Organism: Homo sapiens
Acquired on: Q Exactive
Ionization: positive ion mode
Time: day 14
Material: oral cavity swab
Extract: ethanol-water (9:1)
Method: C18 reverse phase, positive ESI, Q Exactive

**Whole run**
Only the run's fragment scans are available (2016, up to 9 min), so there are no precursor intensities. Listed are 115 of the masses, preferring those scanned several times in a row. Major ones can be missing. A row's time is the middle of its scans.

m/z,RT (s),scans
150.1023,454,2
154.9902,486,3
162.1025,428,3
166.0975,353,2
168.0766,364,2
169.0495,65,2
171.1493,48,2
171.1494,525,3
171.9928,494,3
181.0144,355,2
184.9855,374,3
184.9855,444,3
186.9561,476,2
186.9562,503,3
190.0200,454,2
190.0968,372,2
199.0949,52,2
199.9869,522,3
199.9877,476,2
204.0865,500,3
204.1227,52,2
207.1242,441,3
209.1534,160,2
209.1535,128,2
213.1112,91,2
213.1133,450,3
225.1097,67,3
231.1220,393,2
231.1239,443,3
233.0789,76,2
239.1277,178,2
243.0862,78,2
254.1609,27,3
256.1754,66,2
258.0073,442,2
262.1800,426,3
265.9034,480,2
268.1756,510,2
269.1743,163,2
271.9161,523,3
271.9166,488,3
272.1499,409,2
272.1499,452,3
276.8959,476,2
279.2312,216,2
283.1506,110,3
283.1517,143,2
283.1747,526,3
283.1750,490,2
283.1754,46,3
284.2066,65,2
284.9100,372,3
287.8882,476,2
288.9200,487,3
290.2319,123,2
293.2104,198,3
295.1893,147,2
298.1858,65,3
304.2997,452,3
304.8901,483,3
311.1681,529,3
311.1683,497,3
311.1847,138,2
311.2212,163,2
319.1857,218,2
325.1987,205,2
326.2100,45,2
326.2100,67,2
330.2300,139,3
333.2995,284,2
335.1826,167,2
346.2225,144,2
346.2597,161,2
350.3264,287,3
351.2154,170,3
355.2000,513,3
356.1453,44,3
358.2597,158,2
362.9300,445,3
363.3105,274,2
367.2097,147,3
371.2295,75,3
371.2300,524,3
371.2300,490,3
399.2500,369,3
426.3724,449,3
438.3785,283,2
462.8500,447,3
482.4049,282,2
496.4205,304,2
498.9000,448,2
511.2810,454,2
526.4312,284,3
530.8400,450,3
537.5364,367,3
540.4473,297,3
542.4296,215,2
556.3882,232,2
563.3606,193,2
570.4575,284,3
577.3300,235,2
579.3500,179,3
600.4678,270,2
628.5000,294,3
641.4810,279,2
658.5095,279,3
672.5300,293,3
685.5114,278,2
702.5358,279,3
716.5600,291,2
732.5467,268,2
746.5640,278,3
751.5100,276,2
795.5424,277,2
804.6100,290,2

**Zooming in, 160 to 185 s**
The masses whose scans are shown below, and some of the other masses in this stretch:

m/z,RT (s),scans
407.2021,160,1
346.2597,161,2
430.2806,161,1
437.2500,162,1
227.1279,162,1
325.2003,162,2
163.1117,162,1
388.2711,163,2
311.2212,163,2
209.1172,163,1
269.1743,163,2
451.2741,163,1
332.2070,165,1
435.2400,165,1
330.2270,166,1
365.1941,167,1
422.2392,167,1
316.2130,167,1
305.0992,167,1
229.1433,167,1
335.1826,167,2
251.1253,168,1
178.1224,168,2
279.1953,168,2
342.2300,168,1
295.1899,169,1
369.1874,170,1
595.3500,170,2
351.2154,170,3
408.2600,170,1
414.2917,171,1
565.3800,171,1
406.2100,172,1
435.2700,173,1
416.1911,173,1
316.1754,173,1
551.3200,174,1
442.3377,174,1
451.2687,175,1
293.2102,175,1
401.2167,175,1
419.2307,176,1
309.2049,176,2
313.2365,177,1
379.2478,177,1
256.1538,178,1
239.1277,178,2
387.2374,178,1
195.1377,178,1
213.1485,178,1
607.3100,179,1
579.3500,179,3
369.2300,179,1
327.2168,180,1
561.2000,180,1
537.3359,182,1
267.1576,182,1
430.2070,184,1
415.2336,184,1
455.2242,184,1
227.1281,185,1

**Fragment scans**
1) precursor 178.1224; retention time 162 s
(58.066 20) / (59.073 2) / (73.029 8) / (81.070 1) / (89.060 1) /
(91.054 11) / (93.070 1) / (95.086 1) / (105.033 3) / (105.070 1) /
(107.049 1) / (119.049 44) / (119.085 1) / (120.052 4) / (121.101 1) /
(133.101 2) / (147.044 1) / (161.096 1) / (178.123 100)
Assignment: Ion formula C11H16NO+; adduct and structure open. Confidence 1.00.
Possible structures for C11H16NO [M]+ (probability):
(2-formylphenyl)methyl-trimethylazanium, C[N+](C)(C)Cc1ccccc1C=O: 0.16
trimethyl(phenacyl)azanium, C[N+](C)(C)CC(=O)c1ccccc1: 0.09
(3-formylphenyl)methyl-trimethylazanium, C[N+](C)(C)Cc1cccc(C=O)c1: 0.06
not listed: 0.69
Fragment ions:
58.066 C3H8N+
91.054 C7H7+ (loss of C4H9NO)
105.033 C7H5O+ (loss of C4H11N)
119.049 C8H7O+ (loss of C3H9N)
133.101 C10H13+ (loss of CH3NO)
178.123 C11H16NO+ precursor

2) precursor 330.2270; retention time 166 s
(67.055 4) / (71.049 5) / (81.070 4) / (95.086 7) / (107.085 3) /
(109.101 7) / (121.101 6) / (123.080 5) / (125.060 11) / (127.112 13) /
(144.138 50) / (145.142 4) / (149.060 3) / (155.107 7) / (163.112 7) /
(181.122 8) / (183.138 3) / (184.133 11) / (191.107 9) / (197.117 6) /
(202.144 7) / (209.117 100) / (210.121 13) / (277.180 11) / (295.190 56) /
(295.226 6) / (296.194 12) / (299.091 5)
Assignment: Ion formula C17H32NO5+; adduct and structure open. Confidence 0.96.
Fragment ions:
71.049 C4H7O+
81.070 C6H9+
95.086 C7H11+
109.101 C8H13+
121.101 C9H13+
123.080 C8H11O+
125.060 C7H9O2+
127.112 C8H15O+
155.107 C9H15O2+
163.112 C11H15O+
181.122 C11H17O2+
184.133 C10H18NO2+
197.117 C11H17O3+
202.144 C10H20NO3+
277.180 C17H25O3+ (loss of 2 H2O + NH3)
295.190 C17H27O4+ (loss of H2O + NH3)

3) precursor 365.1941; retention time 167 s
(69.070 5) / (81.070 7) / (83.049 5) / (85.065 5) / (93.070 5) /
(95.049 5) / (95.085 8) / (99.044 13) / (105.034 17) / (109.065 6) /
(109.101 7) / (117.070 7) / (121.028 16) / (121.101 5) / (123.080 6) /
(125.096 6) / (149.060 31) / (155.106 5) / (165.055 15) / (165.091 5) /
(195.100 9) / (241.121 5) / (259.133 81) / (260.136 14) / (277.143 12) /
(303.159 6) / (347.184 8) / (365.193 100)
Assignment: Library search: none. Ranked ion formulas (unconfirmed): C18H30NaO6+ 0.12. Mass differences fit H2O to 347.184. Fragments with one fitting formula: 121.101 C9H13+, 117.070 C9H9+, 109.101 C8H13+, 95.085 C7H11+, 93.070 C7H9+, 83.049 C5H7O+, 81.070 C6H9+, 69.070 C5H9+.

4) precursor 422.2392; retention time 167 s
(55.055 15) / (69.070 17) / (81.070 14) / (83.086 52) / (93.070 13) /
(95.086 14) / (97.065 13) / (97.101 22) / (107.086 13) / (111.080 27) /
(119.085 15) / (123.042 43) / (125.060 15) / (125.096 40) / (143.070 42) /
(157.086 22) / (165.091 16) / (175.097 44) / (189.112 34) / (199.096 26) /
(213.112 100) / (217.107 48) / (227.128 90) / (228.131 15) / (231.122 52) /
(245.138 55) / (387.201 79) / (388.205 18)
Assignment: Ion formula probably C19H36NO9+.
Fragment ions:
55.055 C4H7+
69.070 C5H9+
81.070 C6H9+
83.086 C6H11+
93.070 C7H9+
95.086 C7H11+
97.065 C6H9O+
97.101 C7H13+
107.086 C8H11+
111.080 C7H11O+
119.085 C9H11+
125.060 C7H9O2+
125.096 C8H13O+
143.070 C7H11O3+
157.086 C8H13O3+
165.091 C10H13O2+
175.097 C8H15O4+
189.112 C9H17O4+
199.096 C10H15O4+
213.112 C11H17O4+
217.107 C10H17O5+
227.128 C12H19O4+
231.122 C11H19O5+
245.138 C12H21O5+
387.201 C19H31O8+ (loss of H2O + NH3)

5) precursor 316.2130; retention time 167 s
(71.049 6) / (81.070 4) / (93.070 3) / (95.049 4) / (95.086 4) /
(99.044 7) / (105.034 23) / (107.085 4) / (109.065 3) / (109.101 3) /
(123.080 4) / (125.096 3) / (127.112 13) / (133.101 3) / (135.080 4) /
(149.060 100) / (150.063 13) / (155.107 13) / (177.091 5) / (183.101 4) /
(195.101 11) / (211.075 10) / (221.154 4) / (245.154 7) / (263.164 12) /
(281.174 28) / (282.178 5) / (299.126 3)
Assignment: Likely formula C16H26O5 ([M+NH4]+, ion C16H30NO5+). Confidence 0.78.
Fragment ions:
71.049 C4H7O+
99.044 C5H7O2+
105.034 C7H5O+
127.112 C8H15O+
149.060 C9H9O2+
155.107 C9H15O2+
245.154 C16H21O2+
263.164 C16H23O3+ (loss of 2 H2O + NH3)
281.174 C16H25O4+ (loss of H2O + NH3)

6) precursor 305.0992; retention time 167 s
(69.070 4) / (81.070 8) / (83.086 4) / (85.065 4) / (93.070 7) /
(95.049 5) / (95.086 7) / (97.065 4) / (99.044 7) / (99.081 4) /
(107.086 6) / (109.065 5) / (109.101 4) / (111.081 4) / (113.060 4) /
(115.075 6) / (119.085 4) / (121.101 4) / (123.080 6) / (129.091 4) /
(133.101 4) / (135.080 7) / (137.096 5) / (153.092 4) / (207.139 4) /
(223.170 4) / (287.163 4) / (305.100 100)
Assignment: Likely formula C14H18O6 ([M+Na]+, ion C14H18NaO6+). Confidence 0.80.
Possible structures for C14H18O6 [M+Na]+ (probability):
diethyl 2,5-dioxobicyclo[2.2.2]octane-1,4-dicarboxylate, CCOC(=O)C12CCC(C(=O)OCC)(CC1=O)C(=O)C2: 0.12
not listed: 0.88
Fragment ions:
69.070 C5H9+
81.070 C6H9+
83.086 C6H11+
85.065 C5H9O+
93.070 C7H9+
95.049 C6H7O+
95.086 C7H11+
97.065 C6H9O+
99.044 C5H7O2+
99.081 C6H11O+
107.086 C8H11+
109.065 C7H9O+
109.101 C8H13+
111.081 C7H11O+
113.060 C6H9O2+
115.075 C6H11O2+
119.085 C9H11+
121.101 C9H13+
123.080 C8H11O+
129.091 C7H13O2+
133.101 C10H13+
135.080 C9H11O+
137.096 C9H13O+
153.092 C9H13O2+
305.100 C14H18NaO6+ precursor

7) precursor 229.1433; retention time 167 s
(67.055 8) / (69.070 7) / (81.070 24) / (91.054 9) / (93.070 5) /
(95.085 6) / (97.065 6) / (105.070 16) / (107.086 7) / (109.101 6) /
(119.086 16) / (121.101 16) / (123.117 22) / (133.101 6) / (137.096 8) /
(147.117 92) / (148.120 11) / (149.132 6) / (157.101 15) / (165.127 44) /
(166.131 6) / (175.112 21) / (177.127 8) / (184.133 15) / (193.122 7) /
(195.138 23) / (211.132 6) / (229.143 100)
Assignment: [M+H]+ of C12H20O4. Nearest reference: FA 12:2;O2; the fit is partial.
Fragment ions:
67.055 C5H7+
69.070 C5H9+
81.070 C6H9+
91.054 C7H7+
93.070 C7H9+
95.085 C7H11+
97.065 C6H9O+
105.070 C8H9+
107.086 C8H11+
109.101 C8H13+
119.086 C9H11+
121.101 C9H13+
123.117 C9H15+
133.101 C10H13+
147.117 C11H15+
157.101 C12H13+
165.127 C11H17O+ (loss of CH2O2 + H2O)
175.112 C12H15O+ (loss of 3 H2O)
193.122 C12H17O2+ (loss of 2 H2O)
229.143 C12H21O4+ precursor

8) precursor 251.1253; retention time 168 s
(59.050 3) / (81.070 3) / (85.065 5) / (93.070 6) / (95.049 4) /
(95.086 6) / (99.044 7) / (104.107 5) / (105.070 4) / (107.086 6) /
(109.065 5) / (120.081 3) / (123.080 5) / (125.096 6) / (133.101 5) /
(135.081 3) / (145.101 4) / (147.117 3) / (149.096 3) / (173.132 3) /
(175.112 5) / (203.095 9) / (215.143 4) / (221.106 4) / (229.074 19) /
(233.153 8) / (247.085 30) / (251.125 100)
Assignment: Elutes with scan 7, and together they fit one molecule, C12H20O4, as [M+H]+ there and [M+Na]+ here. From this scan alone: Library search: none. Formula: undetermined. Fragments with one fitting formula: 120.081 C8H10N+, 107.086 C8H11+, 104.107 C5H14NO+, 95.086 C7H11+, 93.070 C7H9+, 81.070 C6H9+, 59.050 C3H7O+.

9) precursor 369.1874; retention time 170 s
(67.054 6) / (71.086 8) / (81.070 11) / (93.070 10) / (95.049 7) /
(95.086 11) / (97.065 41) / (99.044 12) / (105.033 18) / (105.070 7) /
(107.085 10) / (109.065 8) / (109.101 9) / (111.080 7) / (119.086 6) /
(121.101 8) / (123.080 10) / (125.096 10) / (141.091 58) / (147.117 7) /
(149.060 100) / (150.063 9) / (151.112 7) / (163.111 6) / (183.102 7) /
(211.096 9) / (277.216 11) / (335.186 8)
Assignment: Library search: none. Ranked ion formulas (unconfirmed): C14H29N2O9+ 0.18. Fragments with one fitting formula: 147.117 C11H15+, 121.101 C9H13+, 119.086 C9H11+, 109.101 C8H13+, 109.065 C7H9O+, 107.085 C8H11+, 105.070 C8H9+, 95.086 C7H11+, 95.049 C6H7O+, 93.070 C7H9+, 81.070 C6H9+, 71.086 C5H11+, 67.054 C5H7+.

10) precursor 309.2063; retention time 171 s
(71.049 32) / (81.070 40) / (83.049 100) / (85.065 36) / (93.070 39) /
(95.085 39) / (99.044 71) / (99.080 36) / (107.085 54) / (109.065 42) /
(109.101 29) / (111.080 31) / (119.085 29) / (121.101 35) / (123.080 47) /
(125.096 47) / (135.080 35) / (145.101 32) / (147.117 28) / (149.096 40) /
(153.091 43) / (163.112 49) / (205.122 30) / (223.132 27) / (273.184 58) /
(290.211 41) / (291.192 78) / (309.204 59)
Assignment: Ion formula C18H29O4+; adduct and structure open. Confidence 1.00.
Fragment ions:
71.049 C4H7O+
81.070 C6H9+
83.049 C5H7O+
85.065 C5H9O+
93.070 C7H9+
95.085 C7H11+
99.044 C5H7O2+
99.080 C6H11O+
107.085 C8H11+
109.065 C7H9O+
109.101 C8H13+
111.080 C7H11O+
119.085 C9H11+
121.101 C9H13+
123.080 C8H11O+
125.096 C8H13O+
135.080 C9H11O+
145.101 C11H13+
147.117 C11H15+
149.096 C10H13O+
153.091 C9H13O2+
163.112 C11H15O+
205.122 C13H17O2+
223.132 C13H19O3+ (loss of C5H10O)
273.184 C18H25O2+ (loss of 2 H2O)
309.204 C18H29O4+ precursor

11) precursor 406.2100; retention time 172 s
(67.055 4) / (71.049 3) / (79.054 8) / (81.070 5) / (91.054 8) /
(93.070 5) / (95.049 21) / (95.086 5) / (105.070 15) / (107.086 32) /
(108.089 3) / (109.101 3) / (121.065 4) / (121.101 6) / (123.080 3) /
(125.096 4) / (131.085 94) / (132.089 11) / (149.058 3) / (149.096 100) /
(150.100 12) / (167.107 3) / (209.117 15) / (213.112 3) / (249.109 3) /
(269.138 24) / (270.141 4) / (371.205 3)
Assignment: Likely formula C18H28O9 ([M+NH4]+, ion C18H32NO9+). Confidence 0.99.
Fragment ions:
79.054 C6H7+
81.070 C6H9+
91.054 C7H7+
93.070 C7H9+
95.049 C6H7O+
95.086 C7H11+
105.070 C8H9+
107.086 C8H11+
121.101 C9H13+
125.096 C8H13O+
131.085 C10H11+
149.096 C10H13O+
209.117 C12H17O3+
269.138 C14H21O5+

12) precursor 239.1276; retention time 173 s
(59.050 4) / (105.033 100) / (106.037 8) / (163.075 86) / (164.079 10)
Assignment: Likely formula C13H18O4 ([M+H]+, ion C13H19O4+). Confidence 0.97. Class: Benzene and substituted derivatives.
Fragment ions:
105.033 C7H5O+
163.075 C10H11O2+ (loss of C3H8O2)

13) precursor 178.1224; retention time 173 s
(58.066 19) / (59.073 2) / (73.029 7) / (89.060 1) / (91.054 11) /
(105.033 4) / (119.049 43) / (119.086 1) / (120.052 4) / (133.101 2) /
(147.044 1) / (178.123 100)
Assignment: Ion formula C11H16NO+; adduct and structure open. Confidence 1.00.
Possible structures for C11H16NO [M]+ (probability):
(3-formylphenyl)methyl-trimethylazanium, C[N+](C)(C)Cc1cccc(C=O)c1: 0.34
(2-formylphenyl)methyl-trimethylazanium, C[N+](C)(C)Cc1ccccc1C=O: 0.27
trimethyl(phenacyl)azanium, C[N+](C)(C)CC(=O)c1ccccc1: 0.16
(4-formylphenyl)methyl-trimethylazanium, C[N+](C)(C)Cc1ccc(C=O)cc1: 0.04
not listed: 0.19
Fragment ions:
58.066 C3H8N+
91.054 C7H7+ (loss of C4H9NO)
105.033 C7H5O+ (loss of C4H11N)
119.049 C8H7O+ (loss of C3H9N)
178.123 C11H16NO+ precursor

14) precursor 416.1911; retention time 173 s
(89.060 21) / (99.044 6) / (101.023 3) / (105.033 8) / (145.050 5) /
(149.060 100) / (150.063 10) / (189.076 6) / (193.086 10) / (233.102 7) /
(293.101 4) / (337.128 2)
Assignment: Likely formula C19H26O9 ([M+NH4]+, ion C19H30NO9+). Confidence 0.99.
Possible structures for C19H26O9 [M+NH4]+ (probability):
O=C(CCC(=O)OCCOCCOC(=O)c1ccccc1)OCCOCCO (in silico): 0.21
not listed: 0.79
Fragment ions:
89.060 C4H9O2+
99.044 C5H7O2+
105.033 C7H5O+
145.050 C6H9O4+
149.060 C9H9O2+
189.076 C8H13O5+
193.086 C11H13O3+
233.102 C10H17O6+

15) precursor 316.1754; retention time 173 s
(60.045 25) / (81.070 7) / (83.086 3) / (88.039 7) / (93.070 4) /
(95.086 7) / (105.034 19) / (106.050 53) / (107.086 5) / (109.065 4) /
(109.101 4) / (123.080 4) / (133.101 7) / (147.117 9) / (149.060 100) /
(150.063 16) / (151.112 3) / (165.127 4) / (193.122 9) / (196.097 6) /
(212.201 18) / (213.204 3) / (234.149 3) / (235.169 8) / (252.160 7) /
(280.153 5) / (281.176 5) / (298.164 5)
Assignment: Likely formula C15H25NO6 ([M+H]+, ion C15H26NO6+). Confidence 0.94. Class: Carboxylic acids and derivatives.
Fragment ions:
60.045 C2H6NO+
81.070 C6H9+
88.039 C3H6NO2+
93.070 C7H9+
95.086 C7H11+
105.034 C7H5O+
106.050 C3H8NO3+
107.086 C8H11+
109.065 C7H9O+
133.101 C10H13+
147.117 C11H15+
149.060 C9H9O2+
193.122 C12H17O2+
196.097 C10H14NO3+
252.160 C14H22NO3+ (loss of CH2O2 + H2O)
280.153 C15H22NO4+ (loss of 2 H2O)
298.164 C15H24NO5+ (loss of H2O)

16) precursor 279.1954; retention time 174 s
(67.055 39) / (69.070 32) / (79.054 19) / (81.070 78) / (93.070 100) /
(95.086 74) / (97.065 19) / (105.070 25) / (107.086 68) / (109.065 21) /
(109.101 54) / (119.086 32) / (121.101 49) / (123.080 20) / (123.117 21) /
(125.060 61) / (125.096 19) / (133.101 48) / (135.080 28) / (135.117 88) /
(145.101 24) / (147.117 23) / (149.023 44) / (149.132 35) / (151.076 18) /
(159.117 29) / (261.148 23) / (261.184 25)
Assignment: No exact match. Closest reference: b-Caryophyllene oxide, C=C1CCC2OC2(C)CCC2C1CC2(C)C ([M+H]+ 221.1900), shifted by +58.0055 (+C2H2O2). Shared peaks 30, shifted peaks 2. So [M+H]+ of C17H26O3. The formula is firmer than the structure.
Fragment ions:
67.055 C5H7+
69.070 C5H9+
79.054 C6H7+
81.070 C6H9+
93.070 C7H9+
95.086 C7H11+
97.065 C6H9O+
105.070 C8H9+
107.086 C8H11+
109.065 C7H9O+
109.101 C8H13+
119.086 C9H11+
121.101 C9H13+
123.080 C8H11O+
123.117 C9H15+
125.060 C7H9O2+
125.096 C8H13O+
133.101 C10H13+
135.117 C10H15+
145.101 C11H13+
147.117 C11H15+
149.132 C11H17+
151.076 C9H11O2+
159.117 C12H15+
261.184 C17H25O2+ (loss of H2O)

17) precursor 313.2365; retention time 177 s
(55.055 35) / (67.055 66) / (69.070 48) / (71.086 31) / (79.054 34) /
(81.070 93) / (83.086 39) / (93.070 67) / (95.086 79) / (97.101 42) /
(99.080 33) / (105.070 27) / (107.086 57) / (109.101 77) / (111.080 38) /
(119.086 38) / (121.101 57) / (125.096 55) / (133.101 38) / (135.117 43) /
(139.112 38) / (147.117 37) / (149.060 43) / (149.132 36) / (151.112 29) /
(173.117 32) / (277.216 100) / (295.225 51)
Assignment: Level 3: related to FA 18:3;O, with +H2O (+18.0106 Da). 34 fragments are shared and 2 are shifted. Ion formula C18H33O4+. Most simply water added: a hydrated form, or a less dehydrated ion of the same compound, position undetermined. The scaffold is a hypothesis.
Fragment ions:
55.055 C4H7+
67.055 C5H7+
69.070 C5H9+
71.086 C5H11+
79.054 C6H7+
81.070 C6H9+
83.086 C6H11+
93.070 C7H9+
95.086 C7H11+
97.101 C7H13+
99.080 C6H11O+
105.070 C8H9+
107.086 C8H11+
109.101 C8H13+
111.080 C7H11O+
119.086 C9H11+
121.101 C9H13+
125.096 C8H13O+
133.101 C10H13+
135.117 C10H15+
139.112 C9H15O+
147.117 C11H15+
149.132 C11H17+
151.112 C10H15O+
277.216 C18H29O2+ (loss of 2 H2O)
295.225 C18H31O3+ (loss of H2O)

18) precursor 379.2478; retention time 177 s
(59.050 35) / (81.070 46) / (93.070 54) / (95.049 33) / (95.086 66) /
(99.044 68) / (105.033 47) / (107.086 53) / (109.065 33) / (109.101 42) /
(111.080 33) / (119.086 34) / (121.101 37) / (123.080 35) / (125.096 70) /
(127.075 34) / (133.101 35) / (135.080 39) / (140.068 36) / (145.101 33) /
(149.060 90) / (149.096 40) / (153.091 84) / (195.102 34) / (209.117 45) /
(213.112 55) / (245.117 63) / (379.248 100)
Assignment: Ion formula probably C22H35O5+. Confidence 0.81.
Fragment ions:
59.050 C3H7O+
81.070 C6H9+
93.070 C7H9+
95.049 C6H7O+
95.086 C7H11+
99.044 C5H7O2+
105.033 C7H5O+
107.086 C8H11+
109.065 C7H9O+
109.101 C8H13+
111.080 C7H11O+
119.086 C9H11+
121.101 C9H13+
123.080 C8H11O+
125.096 C8H13O+
127.075 C7H11O2+
133.101 C10H13+
135.080 C9H11O+
145.101 C11H13+
149.060 C9H9O2+
149.096 C10H13O+
153.091 C9H13O2+
195.102 C11H15O3+
209.117 C12H17O3+
213.112 C11H17O4+
379.248 C22H35O5+ precursor

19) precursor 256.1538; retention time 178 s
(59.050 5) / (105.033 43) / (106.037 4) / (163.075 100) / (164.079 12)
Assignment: Appears at about the same time as scan 12, and the two masses fit one molecule, C13H18O4, as [M+H]+ there and [M+NH4]+ here. That would make the ion C13H22NO4+.
Possible structures for C13H18O4 [M+NH4]+ (probability):
1-(1-hydroxypropan-2-yloxy)propan-2-yl benzoate, CC(CO)OCC(C)OC(=O)c1ccccc1: 0.13
1-(2-hydroxypropoxy)propan-2-yl benzoate, CC(O)COCC(C)OC(=O)c1ccccc1: 0.10
2-(2-hydroxypropoxy)propyl benzoate, CC(O)COC(C)COC(=O)c1ccccc1: 0.08
2-(1-hydroxypropan-2-yloxy)propyl benzoate, CC(CO)OC(C)COC(=O)c1ccccc1: 0.05
not listed: 0.64
Fragment ions:
59.050 C3H7O+
105.033 C7H5O+
163.075 C10H11O2+

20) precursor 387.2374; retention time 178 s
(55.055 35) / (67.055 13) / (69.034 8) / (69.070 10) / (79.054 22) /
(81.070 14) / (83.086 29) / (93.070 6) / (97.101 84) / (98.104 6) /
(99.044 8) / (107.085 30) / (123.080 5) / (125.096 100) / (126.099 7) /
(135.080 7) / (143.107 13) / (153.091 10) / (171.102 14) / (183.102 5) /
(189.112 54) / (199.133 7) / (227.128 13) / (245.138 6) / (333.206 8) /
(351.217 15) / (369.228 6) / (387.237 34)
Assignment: Ion formula C20H35O7+; adduct and structure open. Confidence 1.00.
Fragment ions:
55.055 C4H7+
67.055 C5H7+
69.034 C4H5O+
69.070 C5H9+
79.054 C6H7+
81.070 C6H9+
83.086 C6H11+
93.070 C7H9+
97.101 C7H13+
99.044 C5H7O2+
107.085 C8H11+
123.080 C8H11O+
125.096 C8H13O+
135.080 C9H11O+
143.107 C8H15O2+
153.091 C9H13O2+
171.102 C9H15O3+
183.102 C10H15O3+
189.112 C9H17O4+
199.133 C11H19O3+
227.128 C12H19O4+
245.138 C12H21O5+
333.206 C20H29O4+ (loss of 3 H2O)
351.217 C20H31O5+ (loss of 2 H2O)
369.228 C20H33O6+ (loss of H2O)
387.237 C20H35O7+ precursor

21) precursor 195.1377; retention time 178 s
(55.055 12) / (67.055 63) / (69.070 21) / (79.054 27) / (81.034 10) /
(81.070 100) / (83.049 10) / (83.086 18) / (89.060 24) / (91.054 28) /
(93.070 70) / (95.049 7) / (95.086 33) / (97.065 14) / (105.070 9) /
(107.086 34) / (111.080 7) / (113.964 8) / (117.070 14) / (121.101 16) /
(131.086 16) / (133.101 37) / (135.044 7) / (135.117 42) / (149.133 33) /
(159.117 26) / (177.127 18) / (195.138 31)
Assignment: Ion formula C12H19O2+; adduct and structure open. Confidence 1.00.
Fragment ions:
55.055 C4H7+
67.055 C5H7+
69.070 C5H9+
79.054 C6H7+
81.034 C5H5O+
81.070 C6H9+
83.049 C5H7O+
83.086 C6H11+
91.054 C7H7+
93.070 C7H9+
95.049 C6H7O+
95.086 C7H11+
97.065 C6H9O+ (loss of C6H10O)
105.070 C8H9+ (loss of C4H10O2)
107.086 C8H11+ (loss of C4H8O2)
111.080 C7H11O+ (loss of C5H8O)
117.070 C9H9+
121.101 C9H13+ (loss of C3H6O2)
131.086 C10H11+
133.101 C10H13+ (loss of C2H6O2)
135.117 C10H15+ (loss of C2H4O2)
149.133 C11H17+ (loss of CH2O2)
159.117 C12H15+ (loss of 2 H2O)
177.127 C12H17O+ (loss of H2O)
195.138 C12H19O2+ precursor

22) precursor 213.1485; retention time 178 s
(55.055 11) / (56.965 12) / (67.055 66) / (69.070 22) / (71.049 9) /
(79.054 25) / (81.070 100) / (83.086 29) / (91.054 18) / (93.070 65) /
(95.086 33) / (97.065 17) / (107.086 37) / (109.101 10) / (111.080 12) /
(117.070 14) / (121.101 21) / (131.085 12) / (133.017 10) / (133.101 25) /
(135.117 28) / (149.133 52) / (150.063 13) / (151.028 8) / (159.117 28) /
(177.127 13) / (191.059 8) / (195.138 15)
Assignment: Ion formula C12H21O3+; adduct and structure open. Confidence 1.00.
Fragment ions:
55.055 C4H7+
67.055 C5H7+
69.070 C5H9+
71.049 C4H7O+
79.054 C6H7+
81.070 C6H9+
83.086 C6H11+
91.054 C7H7+
93.070 C7H9+
95.086 C7H11+
97.065 C6H9O+
107.086 C8H11+
109.101 C8H13+
111.080 C7H11O+
117.070 C9H9+
121.101 C9H13+ (loss of C3H8O3)
131.085 C10H11+
133.101 C10H13+
135.117 C10H15+ (loss of C2H6O3)
149.133 C11H17+ (loss of CH2O2 + H2O)
159.117 C12H15+ (loss of 3 H2O)
177.127 C12H17O+ (loss of 2 H2O)
195.138 C12H19O2+ (loss of H2O)

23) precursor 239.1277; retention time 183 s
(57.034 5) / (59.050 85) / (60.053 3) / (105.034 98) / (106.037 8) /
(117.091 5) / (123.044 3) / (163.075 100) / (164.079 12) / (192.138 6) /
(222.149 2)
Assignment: Likely formula C13H18O4 ([M+H]+, ion C13H19O4+). Confidence 0.98.
Possible structures for C13H18O4 [M+H]+ (probability):
1-(1-hydroxypropan-2-yloxy)propan-2-yl benzoate, CC(CO)OCC(C)OC(=O)c1ccccc1: 0.05
3-(3-hydroxypropoxy)propyl benzoate, O=C(OCCCOCCCO)c1ccccc1: 0.04
1-(2-hydroxypropoxy)propan-2-yl benzoate, CC(O)COCC(C)OC(=O)c1ccccc1: 0.03
not listed: 0.88
Fragment ions:
57.034 C3H5O+
59.050 C3H7O+
105.034 C7H5O+
117.091 C6H13O2+
163.075 C10H11O2+ (loss of C3H8O2)

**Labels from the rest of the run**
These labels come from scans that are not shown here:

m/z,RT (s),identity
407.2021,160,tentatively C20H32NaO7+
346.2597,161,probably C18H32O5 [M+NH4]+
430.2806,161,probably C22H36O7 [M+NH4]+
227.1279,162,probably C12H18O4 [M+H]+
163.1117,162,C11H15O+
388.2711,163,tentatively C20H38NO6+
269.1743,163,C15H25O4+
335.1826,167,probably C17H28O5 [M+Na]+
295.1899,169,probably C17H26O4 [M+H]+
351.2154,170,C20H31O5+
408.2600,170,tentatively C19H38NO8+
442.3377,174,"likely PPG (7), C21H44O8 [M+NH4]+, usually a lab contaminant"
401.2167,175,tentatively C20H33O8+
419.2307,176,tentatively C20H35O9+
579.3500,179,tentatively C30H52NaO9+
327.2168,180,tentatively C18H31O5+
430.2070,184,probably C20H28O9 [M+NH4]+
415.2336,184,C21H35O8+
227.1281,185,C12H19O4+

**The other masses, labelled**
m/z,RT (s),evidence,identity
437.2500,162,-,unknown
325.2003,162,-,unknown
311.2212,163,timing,probably [M+H-H2O]+ of the molecule that gives 346.2597 (C18H32O5)
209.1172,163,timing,probably [M+H-H2O]+ of the molecule that gives 227.1279 (C12H18O4)
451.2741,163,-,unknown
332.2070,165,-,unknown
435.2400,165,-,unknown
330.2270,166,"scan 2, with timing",probably [M+NH4]+ of the molecule that gives 335.1826 (C17H28O5)
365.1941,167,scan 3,unknown
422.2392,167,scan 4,tentatively C19H36NO9+
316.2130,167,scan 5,probably C16H26O5 [M+NH4]+
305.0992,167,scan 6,probably C14H18O6 [M+Na]+
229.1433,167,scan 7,"tentatively FA 12:2;O2 or an isomer, C12H20O4 [M+H]+"
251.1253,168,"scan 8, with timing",probably [M+Na]+ of the molecule that gives 229.1433 (tentatively FA 12:2;O2 or an isomer)
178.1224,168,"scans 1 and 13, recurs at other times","C11H16NO+ (perhaps background, or a peak's tail)"
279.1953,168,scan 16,probably C17H26O3 [M+H]+
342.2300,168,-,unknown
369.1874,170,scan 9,unknown
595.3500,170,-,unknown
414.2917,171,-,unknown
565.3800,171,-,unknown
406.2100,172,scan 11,probably C18H28O9 [M+NH4]+
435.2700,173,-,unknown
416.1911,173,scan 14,probably C19H26O9 [M+NH4]+
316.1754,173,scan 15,probably C15H25NO6 [M+H]+
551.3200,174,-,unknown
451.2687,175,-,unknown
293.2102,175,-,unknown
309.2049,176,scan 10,C18H29O4+
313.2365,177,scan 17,C18H33O4+
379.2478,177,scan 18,tentatively C22H35O5+
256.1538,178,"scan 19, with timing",probably [M+NH4]+ of the molecule that gives 239.1277 (C13H18O4)
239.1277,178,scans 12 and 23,probably C13H18O4 [M+H]+
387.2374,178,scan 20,C20H35O7+
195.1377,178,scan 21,C12H19O2+
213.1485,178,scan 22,C12H21O3+
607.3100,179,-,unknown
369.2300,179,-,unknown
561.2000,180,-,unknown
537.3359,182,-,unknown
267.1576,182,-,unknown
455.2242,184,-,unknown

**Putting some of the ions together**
- At 161 s, 2 masses probably come from one molecule, C18H32O5: 346.2597 [M+NH4]+ and 311.2212 [M+H-H2O]+.
- At 162 s, 2 masses probably come from one molecule, C12H18O4: 227.1279 [M+H]+ and 209.1172 [M+H-H2O]+.
- At 167 s, 2 masses probably come from one molecule, tentatively FA 12:2;O2 or an isomer (C12H20O4): 229.1433 [M+H]+ and 251.1253 [M+Na]+.
- At 167 s, 2 masses probably come from one molecule, C17H28O5: 335.1826 [M+Na]+ and 330.2270 [M+NH4]+.
- At 178 s, 2 masses probably come from one molecule, C13H18O4: 239.1277 [M+H]+ and 256.1538 [M+NH4]+.